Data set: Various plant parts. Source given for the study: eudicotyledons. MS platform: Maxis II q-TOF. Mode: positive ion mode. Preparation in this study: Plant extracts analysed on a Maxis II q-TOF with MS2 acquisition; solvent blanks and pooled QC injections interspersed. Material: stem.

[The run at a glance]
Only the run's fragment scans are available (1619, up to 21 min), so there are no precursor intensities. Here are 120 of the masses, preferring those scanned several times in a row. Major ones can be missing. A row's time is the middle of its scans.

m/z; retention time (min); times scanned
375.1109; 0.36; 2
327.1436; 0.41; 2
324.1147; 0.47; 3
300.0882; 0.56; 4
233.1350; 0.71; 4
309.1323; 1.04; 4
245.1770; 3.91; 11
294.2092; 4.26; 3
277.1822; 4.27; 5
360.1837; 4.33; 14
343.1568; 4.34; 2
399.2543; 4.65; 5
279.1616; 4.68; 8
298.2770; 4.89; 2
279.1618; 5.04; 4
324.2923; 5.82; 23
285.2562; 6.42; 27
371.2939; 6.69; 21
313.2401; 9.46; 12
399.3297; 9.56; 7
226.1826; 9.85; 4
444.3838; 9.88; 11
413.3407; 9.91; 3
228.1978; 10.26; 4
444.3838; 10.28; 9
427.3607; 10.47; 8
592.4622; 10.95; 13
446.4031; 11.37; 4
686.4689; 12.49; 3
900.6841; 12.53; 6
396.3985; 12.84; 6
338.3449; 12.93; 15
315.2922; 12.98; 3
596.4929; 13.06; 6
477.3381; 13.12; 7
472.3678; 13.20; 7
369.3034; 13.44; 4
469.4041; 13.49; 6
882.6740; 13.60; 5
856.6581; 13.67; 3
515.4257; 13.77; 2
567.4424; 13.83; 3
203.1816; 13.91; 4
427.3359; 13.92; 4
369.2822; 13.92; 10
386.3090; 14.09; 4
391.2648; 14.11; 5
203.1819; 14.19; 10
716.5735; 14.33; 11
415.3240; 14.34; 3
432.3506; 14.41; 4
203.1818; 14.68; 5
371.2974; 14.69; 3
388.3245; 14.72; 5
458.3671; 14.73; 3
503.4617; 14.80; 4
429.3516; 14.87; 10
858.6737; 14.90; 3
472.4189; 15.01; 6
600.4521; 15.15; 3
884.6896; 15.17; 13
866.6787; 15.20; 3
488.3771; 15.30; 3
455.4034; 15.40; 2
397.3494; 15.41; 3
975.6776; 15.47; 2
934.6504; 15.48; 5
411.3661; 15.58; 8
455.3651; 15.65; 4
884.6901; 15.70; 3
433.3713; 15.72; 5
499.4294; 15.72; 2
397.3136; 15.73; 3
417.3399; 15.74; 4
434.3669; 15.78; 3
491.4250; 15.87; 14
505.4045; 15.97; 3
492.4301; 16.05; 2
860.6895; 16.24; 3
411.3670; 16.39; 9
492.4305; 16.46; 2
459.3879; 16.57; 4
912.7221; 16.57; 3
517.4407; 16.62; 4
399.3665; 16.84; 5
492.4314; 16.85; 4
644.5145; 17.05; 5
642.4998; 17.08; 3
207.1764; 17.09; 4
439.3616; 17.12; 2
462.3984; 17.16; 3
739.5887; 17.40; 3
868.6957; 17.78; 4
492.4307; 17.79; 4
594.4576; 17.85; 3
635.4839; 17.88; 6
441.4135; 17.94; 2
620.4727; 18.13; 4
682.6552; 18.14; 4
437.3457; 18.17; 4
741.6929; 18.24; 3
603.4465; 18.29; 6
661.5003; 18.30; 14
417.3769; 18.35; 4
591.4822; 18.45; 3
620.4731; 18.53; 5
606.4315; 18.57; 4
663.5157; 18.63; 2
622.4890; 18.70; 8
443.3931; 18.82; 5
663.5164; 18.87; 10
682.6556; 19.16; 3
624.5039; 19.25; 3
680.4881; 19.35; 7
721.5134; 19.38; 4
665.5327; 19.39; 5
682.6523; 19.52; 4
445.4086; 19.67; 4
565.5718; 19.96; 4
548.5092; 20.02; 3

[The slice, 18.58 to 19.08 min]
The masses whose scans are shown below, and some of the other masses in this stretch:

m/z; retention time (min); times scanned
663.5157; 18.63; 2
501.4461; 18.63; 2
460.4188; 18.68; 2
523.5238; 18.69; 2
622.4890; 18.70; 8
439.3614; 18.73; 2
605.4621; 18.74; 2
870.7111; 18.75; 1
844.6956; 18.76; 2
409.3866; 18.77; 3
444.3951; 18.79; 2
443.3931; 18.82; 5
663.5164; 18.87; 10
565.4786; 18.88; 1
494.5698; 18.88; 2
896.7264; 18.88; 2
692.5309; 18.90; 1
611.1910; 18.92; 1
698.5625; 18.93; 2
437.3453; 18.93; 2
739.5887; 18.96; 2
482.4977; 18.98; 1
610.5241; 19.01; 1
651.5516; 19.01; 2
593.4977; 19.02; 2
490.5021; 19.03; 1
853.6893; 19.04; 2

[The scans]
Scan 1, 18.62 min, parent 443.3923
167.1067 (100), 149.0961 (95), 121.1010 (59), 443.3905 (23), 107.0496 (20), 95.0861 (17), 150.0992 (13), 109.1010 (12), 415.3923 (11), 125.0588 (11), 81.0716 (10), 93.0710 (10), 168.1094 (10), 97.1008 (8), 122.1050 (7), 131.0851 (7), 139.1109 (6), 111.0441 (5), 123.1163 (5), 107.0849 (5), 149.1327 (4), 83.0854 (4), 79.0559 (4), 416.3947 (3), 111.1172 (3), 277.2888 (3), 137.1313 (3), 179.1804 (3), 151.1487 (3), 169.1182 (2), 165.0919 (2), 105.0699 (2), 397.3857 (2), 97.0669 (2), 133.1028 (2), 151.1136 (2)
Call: Composition C30H51O2+; not identified further. Confidence 0.99.
Peaks: 443.3905 C30H51O2+ (precursor); 415.3923 C29H51O+ loss of CO; 167.1067 C10H15O2+; 149.0961 C10H13O+; 139.1109 C9H15O+; 131.0851 C10H11+; 125.0588 C7H9O2+; 123.1163 C9H15+; 111.0441 C6H7O2+; 109.1010 C8H13+; 107.0849 C8H11+; 107.0496 C7H7O+; 97.1008 C7H13+; 95.0861 C7H11+; 93.0710 C7H9+; 83.0854 C6H11+; 81.0716 C6H9+

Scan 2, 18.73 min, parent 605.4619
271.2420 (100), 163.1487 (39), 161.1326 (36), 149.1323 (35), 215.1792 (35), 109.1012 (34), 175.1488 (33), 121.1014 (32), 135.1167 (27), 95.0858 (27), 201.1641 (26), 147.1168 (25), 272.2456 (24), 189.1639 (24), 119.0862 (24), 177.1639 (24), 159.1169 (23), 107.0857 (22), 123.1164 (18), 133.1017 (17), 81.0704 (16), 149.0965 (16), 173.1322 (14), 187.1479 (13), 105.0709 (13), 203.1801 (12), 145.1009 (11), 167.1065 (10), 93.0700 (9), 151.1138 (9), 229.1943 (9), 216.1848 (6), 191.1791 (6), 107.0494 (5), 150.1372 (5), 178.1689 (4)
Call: Tentative composition C40H61O4+. Confidence 0.78.
Peaks: 271.2420 C20H31+; 229.1943 C17H25+; 215.1792 C16H23+; 203.1801 C15H23+; 201.1641 C15H21+; 191.1791 C14H23+; 189.1639 C14H21+; 187.1479 C14H19+; 177.1639 C13H21+; 175.1488 C13H19+; 173.1322 C13H17+; 167.1065 C10H15O2+; 163.1487 C12H19+; 161.1326 C12H17+; 159.1169 C12H15+; 149.0965 C10H13O+; 147.1168 C11H15+; 145.1009 C11H13+; 135.1167 C10H15+; 133.1017 C10H13+; 123.1164 C9H15+; 119.0862 C9H11+; 109.1012 C8H13+; 107.0857 C8H11+; 107.0494 C7H7O+; 105.0709 C8H9+; 95.0858 C7H11+; 93.0700 C7H9+; 81.0704 C6H9+

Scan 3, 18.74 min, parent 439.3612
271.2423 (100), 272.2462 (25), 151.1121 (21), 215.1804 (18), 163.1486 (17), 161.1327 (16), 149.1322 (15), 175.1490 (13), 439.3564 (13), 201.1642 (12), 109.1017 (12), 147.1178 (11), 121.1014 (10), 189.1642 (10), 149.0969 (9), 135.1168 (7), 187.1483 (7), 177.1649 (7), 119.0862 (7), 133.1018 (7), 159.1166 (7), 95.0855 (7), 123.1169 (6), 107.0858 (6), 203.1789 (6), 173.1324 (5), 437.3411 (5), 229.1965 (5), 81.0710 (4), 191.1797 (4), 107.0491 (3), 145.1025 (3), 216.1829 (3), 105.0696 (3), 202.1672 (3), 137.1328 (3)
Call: Composition C30H47O2+; not identified further. Confidence 1.00.
Peaks: 439.3564 C30H47O2+ (precursor); 271.2423 C20H31+; 229.1965 C17H25+; 215.1804 C16H23+; 203.1789 C15H23+; 201.1642 C15H21+; 191.1797 C14H23+; 189.1642 C14H21+; 187.1483 C14H19+; 177.1649 C13H21+; 175.1490 C13H19+; 173.1324 C13H17+; 163.1486 C12H19+; 161.1327 C12H17+; 159.1166 C12H15+; 151.1121 C10H15O+; 149.0969 C10H13O+; 147.1178 C11H15+; 135.1168 C10H15+; 133.1018 C10H13+; 123.1169 C9H15+; 119.0862 C9H11+; 109.1017 C8H13+; 107.0858 C8H11+; 95.0855 C7H11+; 81.0710 C6H9+

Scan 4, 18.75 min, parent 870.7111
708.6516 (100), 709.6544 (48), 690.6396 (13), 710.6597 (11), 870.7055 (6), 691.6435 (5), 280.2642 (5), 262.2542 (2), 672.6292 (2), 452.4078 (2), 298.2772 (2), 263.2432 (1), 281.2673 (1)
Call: C50H96NO10+; most likely C50H95NO10 as [M+H]+. No structure assigned. Confidence 0.78.
Peaks: 870.7055 C50H96NO10+ (precursor); 708.6516 C44H86NO5+; 690.6396 C44H84NO4+; 280.2642 C18H34NO+

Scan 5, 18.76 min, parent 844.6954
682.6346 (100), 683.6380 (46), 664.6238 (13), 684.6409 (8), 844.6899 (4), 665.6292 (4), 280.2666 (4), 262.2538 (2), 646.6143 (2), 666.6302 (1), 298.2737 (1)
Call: C48H94NO10+; most likely C48H93NO10 as [M+H]+. No structure assigned. Confidence 0.95. Class: Sphingolipids.
Peaks: 844.6899 C48H94NO10+ (precursor); 682.6346 C42H84NO5+; 664.6238 C42H82NO4+

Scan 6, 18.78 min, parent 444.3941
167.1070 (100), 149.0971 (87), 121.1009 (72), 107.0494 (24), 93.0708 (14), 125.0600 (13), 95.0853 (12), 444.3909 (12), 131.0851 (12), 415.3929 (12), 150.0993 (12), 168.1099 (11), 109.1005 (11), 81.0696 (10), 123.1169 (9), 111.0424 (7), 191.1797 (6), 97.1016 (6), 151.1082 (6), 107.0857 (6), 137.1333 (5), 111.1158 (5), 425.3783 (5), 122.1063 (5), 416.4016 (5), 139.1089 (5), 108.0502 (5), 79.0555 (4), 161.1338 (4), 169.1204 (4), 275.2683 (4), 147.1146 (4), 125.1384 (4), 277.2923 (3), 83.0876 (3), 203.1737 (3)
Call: Tentative composition C30H51O2+. What was isolated is the M+1 isotope of that ion. Confidence 0.81.

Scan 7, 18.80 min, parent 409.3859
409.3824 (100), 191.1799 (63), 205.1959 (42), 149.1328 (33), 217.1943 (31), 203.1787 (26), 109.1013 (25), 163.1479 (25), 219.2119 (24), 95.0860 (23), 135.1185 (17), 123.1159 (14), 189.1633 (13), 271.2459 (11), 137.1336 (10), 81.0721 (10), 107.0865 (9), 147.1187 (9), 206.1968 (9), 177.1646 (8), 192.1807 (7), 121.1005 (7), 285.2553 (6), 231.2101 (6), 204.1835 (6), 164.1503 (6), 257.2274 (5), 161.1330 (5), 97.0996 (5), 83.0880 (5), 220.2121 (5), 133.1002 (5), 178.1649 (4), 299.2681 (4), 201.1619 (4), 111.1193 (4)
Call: Tentative composition C30H49+. A better scan would help confirm this. Confidence 0.89.
Peaks: 409.3824 C30H49+ (precursor); 285.2553 C21H33+; 257.2274 C19H29+; 231.2101 C17H27+; 219.2119 C16H27+; 217.1943 C16H25+; 205.1959 C15H25+; 203.1787 C15H23+; 201.1619 C15H21+; 191.1799 C14H23+; 189.1633 C14H21+; 177.1646 C13H21+; 163.1479 C12H19+; 161.1330 C12H17+; 137.1336 C10H17+; 133.1002 C10H13+; 123.1159 C9H15+; 109.1013 C8H13+; 107.0865 C8H11+; 97.0996 C7H13+; 95.0860 C7H11+

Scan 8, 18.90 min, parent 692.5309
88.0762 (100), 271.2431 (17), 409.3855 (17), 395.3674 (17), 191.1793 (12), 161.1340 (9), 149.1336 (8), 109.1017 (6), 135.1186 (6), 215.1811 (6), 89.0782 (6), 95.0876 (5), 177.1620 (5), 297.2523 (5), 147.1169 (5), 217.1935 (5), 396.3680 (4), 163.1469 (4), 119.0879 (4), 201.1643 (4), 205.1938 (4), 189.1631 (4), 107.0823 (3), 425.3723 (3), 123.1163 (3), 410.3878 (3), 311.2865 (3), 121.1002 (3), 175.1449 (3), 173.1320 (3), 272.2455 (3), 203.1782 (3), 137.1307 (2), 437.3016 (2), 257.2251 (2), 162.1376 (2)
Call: Low-mass fragments fit 109.1017 C8H13+, 88.0762 C4H10NO+.

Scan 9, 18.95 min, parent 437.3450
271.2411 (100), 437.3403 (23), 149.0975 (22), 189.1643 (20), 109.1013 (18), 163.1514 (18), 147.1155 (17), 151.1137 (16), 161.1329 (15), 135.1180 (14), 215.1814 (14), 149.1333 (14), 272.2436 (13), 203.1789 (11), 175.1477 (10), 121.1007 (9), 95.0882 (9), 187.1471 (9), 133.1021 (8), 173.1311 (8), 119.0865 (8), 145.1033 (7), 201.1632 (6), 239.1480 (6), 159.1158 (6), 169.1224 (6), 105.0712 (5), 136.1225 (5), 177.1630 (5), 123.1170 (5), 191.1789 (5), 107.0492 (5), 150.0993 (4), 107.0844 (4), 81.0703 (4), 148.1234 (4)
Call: Composition C30H45O2+; not identified further. Confidence 0.97. Class: Prenol lipids.
Peaks: 437.3403 C30H45O2+ (precursor); 271.2411 C20H31+; 215.1814 C16H23+; 203.1789 C15H23+; 201.1632 C15H21+; 191.1789 C14H23+; 189.1643 C14H21+; 187.1471 C14H19+; 177.1630 C13H21+; 175.1477 C13H19+; 173.1311 C13H17+; 169.1224 C10H17O2+; 161.1329 C12H17+; 159.1158 C12H15+; 149.0975 C10H13O+; 147.1155 C11H15+; 135.1180 C10H15+; 133.1021 C10H13+; 123.1170 C9H15+; 119.0865 C9H11+; 109.1013 C8H13+; 107.0844 C8H11+; 107.0492 C7H7O+; 105.0712 C8H9+

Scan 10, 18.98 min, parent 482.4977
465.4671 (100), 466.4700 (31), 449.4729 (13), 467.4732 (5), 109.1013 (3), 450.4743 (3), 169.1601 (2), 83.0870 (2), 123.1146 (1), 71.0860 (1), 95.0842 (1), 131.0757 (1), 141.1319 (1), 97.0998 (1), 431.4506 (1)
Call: C31H64NO2+; most likely C31H60O2 as [M+NH4]+. No structure assigned. Confidence 0.77.
Structure candidates for C31H60O2 [M+NH4]+, most likely first: 12,14-Hentriacontanedione, CCCCCCCCCCCCCCCCCC(=O)CC(=O)CCCCCCCCCCC 0.08; hentriacontane-2,20-dione, CCCCCCCCCCCC(=O)CCCCCCCCCCCCCCCCCC(C)=O 0.05; hentriacontane-2,18-dione, CCCCCCCCCCCCCC(=O)CCCCCCCCCCCCCCCC(C)=O 0.03; other 0.84
Peaks: 465.4671 C31H61O2+ loss of NH3

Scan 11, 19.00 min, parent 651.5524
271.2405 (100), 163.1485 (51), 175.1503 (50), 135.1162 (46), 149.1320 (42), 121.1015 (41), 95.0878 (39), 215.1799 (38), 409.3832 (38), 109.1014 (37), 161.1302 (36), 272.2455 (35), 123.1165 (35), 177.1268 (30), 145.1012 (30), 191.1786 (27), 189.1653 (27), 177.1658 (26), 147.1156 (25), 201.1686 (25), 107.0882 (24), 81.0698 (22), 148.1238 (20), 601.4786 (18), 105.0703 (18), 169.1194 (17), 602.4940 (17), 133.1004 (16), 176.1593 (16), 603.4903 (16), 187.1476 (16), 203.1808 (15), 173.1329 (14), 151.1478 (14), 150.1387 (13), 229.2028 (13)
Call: Low-mass fragments fit 163.1485 C12H19+.

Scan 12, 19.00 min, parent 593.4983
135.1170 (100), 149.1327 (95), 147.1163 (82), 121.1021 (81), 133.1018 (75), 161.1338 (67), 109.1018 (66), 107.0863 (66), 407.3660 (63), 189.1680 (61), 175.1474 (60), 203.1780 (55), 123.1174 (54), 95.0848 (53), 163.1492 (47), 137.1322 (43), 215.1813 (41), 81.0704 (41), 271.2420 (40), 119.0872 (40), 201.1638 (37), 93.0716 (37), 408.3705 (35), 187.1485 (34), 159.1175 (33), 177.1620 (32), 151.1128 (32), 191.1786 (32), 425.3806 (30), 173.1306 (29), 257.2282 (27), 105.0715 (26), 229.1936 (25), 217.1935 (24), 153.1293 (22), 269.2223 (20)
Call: C40H65O3+; most likely C40H64O3 as [M+H]+. No structure assigned. Confidence 0.74.
Structure candidates for C40H64O3 [M+H]+, most likely first: C=C(C)C1CCC2(COC(=O)C3C(C=C(C)C)C3(C)C)CCC3(C)C(CCC4C5(C)CCC(O)C(C)(C)C5CCC43C)C12 0.22; other 0.78
Peaks: 425.3806 C30H49O+; 407.3660 C30H47+; 271.2420 C20H31+; 257.2282 C19H29+; 229.1936 C17H25+; 217.1935 C16H25+; 215.1813 C16H23+; 203.1780 C15H23+; 201.1638 C15H21+; 191.1786 C14H23+; 187.1485 C14H19+; 177.1620 C13H21+; 175.1474 C13H19+; 173.1306 C13H17+; 163.1492 C12H19+; 161.1338 C12H17+; 159.1175 C12H15+; 151.1128 C10H15O+; 147.1163 C11H15+; 137.1322 C10H17+; 135.1170 C10H15+; 133.1018 C10H13+; 123.1174 C9H15+; 119.0872 C9H11+; 109.1018 C8H13+; 107.0863 C8H11+; 105.0715 C8H9+; 95.0848 C7H11+; 93.0716 C7H9+; 81.0704 C6H9+

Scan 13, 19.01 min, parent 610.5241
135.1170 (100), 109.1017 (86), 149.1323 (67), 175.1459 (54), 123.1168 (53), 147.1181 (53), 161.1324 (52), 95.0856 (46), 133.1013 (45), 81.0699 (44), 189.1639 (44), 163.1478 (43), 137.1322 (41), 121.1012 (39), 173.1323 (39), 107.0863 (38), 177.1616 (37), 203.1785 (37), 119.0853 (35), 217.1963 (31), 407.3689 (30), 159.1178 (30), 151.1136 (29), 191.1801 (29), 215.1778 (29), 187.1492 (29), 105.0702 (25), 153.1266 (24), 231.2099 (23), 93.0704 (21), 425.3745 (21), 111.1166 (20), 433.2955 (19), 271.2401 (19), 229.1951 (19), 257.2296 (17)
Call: Comes out with scan 12, and the two masses fit one molecule, C40H64O3, as [M+H]+ there and [M+NH4]+ here. So this ion is probably C40H68NO3+.
Peaks: 425.3745 C30H49O+; 407.3689 C30H47+; 271.2401 C20H31+; 231.2099 C17H27+; 229.1951 C17H25+; 217.1963 C16H25+; 215.1778 C16H23+; 203.1785 C15H23+; 191.1801 C14H23+; 189.1639 C14H21+; 187.1492 C14H19+; 177.1616 C13H21+; 175.1459 C13H19+; 173.1323 C13H17+; 163.1478 C12H19+; 161.1324 C12H17+; 159.1178 C12H15+; 153.1266 C10H17O+; 147.1181 C11H15+; 137.1322 C10H17+; 135.1170 C10H15+; 133.1013 C10H13+; 123.1168 C9H15+; 119.0853 C9H11+; 111.1166 C8H15+; 109.1017 C8H13+; 107.0863 C8H11+; 105.0702 C8H9+; 95.0856 C7H11+; 93.0704 C7H9+; 81.0699 C6H9+

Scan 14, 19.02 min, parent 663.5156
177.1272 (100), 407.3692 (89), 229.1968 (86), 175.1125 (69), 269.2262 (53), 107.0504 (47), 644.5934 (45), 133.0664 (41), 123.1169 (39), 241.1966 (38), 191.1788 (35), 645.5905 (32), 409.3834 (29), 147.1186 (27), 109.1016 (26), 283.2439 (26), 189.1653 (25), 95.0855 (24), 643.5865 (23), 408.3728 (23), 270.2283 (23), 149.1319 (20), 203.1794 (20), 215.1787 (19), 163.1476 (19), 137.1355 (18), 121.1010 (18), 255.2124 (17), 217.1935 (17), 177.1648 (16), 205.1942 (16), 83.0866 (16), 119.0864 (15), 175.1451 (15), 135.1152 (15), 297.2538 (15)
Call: Tentative composition C42H67N2O4+. Another ion of the same compound would help confirm this. Confidence 0.52.
Peaks: 409.3834 C30H49+; 407.3692 C30H47+; 283.2439 C21H31+; 269.2262 C20H29+; 255.2124 C19H27+; 241.1966 C18H25+; 229.1968 C17H25+; 217.1935 C16H25+; 215.1787 C16H23+; 205.1942 C15H25+; 203.1794 C15H23+; 191.1788 C14H23+; 189.1653 C14H21+; 177.1648 C13H21+; 177.1272 C12H17O+; 175.1451 C8H19N2O2+; 175.1125 C12H15O+; 163.1476 C12H19+; 135.1152 C10H15+; 133.0664 C9H9O+; 123.1169 C9H15+; 119.0864 C9H11+; 109.1016 C8H13+; 107.0504 C7H7O+; 95.0855 C7H11+; 83.0866 C6H11+

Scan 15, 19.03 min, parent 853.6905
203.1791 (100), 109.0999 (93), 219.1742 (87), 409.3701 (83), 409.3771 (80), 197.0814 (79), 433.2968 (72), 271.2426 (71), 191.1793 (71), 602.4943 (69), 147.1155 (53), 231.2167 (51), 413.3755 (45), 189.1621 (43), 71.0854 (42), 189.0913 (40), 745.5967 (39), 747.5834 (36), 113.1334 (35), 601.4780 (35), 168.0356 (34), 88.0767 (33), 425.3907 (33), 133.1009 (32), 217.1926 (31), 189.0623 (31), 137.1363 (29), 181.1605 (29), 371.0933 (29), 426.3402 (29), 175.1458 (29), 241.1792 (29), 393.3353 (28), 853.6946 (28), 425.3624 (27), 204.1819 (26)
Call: Low-mass fragments fit 113.1334 C8H17+, 88.0767 C4H10NO+, 71.0854 C5H11+.

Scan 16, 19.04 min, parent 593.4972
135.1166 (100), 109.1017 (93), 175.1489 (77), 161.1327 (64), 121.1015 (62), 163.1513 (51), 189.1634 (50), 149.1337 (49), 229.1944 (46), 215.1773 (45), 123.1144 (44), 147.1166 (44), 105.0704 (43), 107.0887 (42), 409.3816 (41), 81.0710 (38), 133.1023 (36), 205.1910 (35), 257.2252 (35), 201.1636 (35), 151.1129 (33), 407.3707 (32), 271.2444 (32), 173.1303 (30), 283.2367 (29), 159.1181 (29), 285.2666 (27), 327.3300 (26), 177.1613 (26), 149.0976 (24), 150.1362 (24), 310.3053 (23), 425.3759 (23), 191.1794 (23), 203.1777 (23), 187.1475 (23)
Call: Tentative composition C40H65O3+. Another ion of the same compound would help confirm this. Confidence 0.70.
Peaks: 425.3759 C30H49O+; 409.3816 C30H49+; 407.3707 C30H47+; 271.2444 C20H31+; 257.2252 C19H29+; 229.1944 C17H25+; 215.1773 C16H23+; 203.1777 C15H23+; 201.1636 C15H21+; 191.1794 C14H23+; 189.1634 C14H21+; 187.1475 C14H19+; 177.1613 C13H21+; 175.1489 C13H19+; 173.1303 C13H17+; 161.1327 C12H17+; 159.1181 C12H15+; 151.1129 C10H15O+; 149.0976 C10H13O+; 147.1166 C11H15+; 135.1166 C10H15+; 133.1023 C10H13+; 109.1017 C8H13+; 105.0704 C8H9+; 81.0710 C6H9+

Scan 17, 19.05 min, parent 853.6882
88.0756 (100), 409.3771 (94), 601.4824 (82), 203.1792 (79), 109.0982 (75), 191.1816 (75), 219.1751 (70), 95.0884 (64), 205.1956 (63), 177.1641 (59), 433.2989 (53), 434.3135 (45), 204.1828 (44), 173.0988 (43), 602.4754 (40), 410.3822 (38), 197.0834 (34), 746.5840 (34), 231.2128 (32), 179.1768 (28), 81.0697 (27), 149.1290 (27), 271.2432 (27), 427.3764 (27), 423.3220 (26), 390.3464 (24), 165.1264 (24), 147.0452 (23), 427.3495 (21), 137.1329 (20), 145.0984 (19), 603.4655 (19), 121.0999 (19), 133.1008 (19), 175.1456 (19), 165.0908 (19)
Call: Low-mass fragments fit 137.1329 C10H17+, 88.0756 C4H10NO+.

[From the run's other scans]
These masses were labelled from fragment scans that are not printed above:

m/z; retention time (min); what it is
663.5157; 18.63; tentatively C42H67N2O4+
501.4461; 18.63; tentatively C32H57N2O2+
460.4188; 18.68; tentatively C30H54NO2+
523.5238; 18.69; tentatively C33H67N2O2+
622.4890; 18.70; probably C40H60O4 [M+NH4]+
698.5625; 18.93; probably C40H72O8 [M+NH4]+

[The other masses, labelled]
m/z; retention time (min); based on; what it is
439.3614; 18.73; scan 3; C30H47O2+
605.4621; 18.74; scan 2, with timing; probably [M+H]+ of the molecule that gives 622.4890 (C40H60O4)
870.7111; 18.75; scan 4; probably C50H95NO10 [M+H]+
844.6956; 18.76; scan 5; probably C48H93NO10 [M+H]+
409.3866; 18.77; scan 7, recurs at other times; tentatively C30H49+ (perhaps background, or a peak's tail)
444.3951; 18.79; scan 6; perhaps an isotope peak of C30H51O2+
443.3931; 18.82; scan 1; C30H51O2+
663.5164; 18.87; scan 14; tentatively C42H67N2O4+
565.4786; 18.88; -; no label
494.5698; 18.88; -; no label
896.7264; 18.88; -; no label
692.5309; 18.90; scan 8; no label
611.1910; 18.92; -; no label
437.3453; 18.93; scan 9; C30H45O2+
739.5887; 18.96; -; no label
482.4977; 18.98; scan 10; probably C31H60O2 [M+NH4]+
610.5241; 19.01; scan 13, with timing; probably [M+NH4]+ of the molecule that gives 593.4977 (C40H64O3)
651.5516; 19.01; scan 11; no label
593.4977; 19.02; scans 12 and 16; probably C40H64O3 [M+H]+
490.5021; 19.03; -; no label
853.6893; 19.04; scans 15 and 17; no label

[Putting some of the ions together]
- At 18.70 min, 2 masses probably come from one molecule, C40H60O4: 622.4890 [M+NH4]+ and 605.4621 [M+H]+.
- At 19.02 min, 2 masses probably come from one molecule, C40H64O3: 593.4977 [M+H]+ and 610.5241 [M+NH4]+.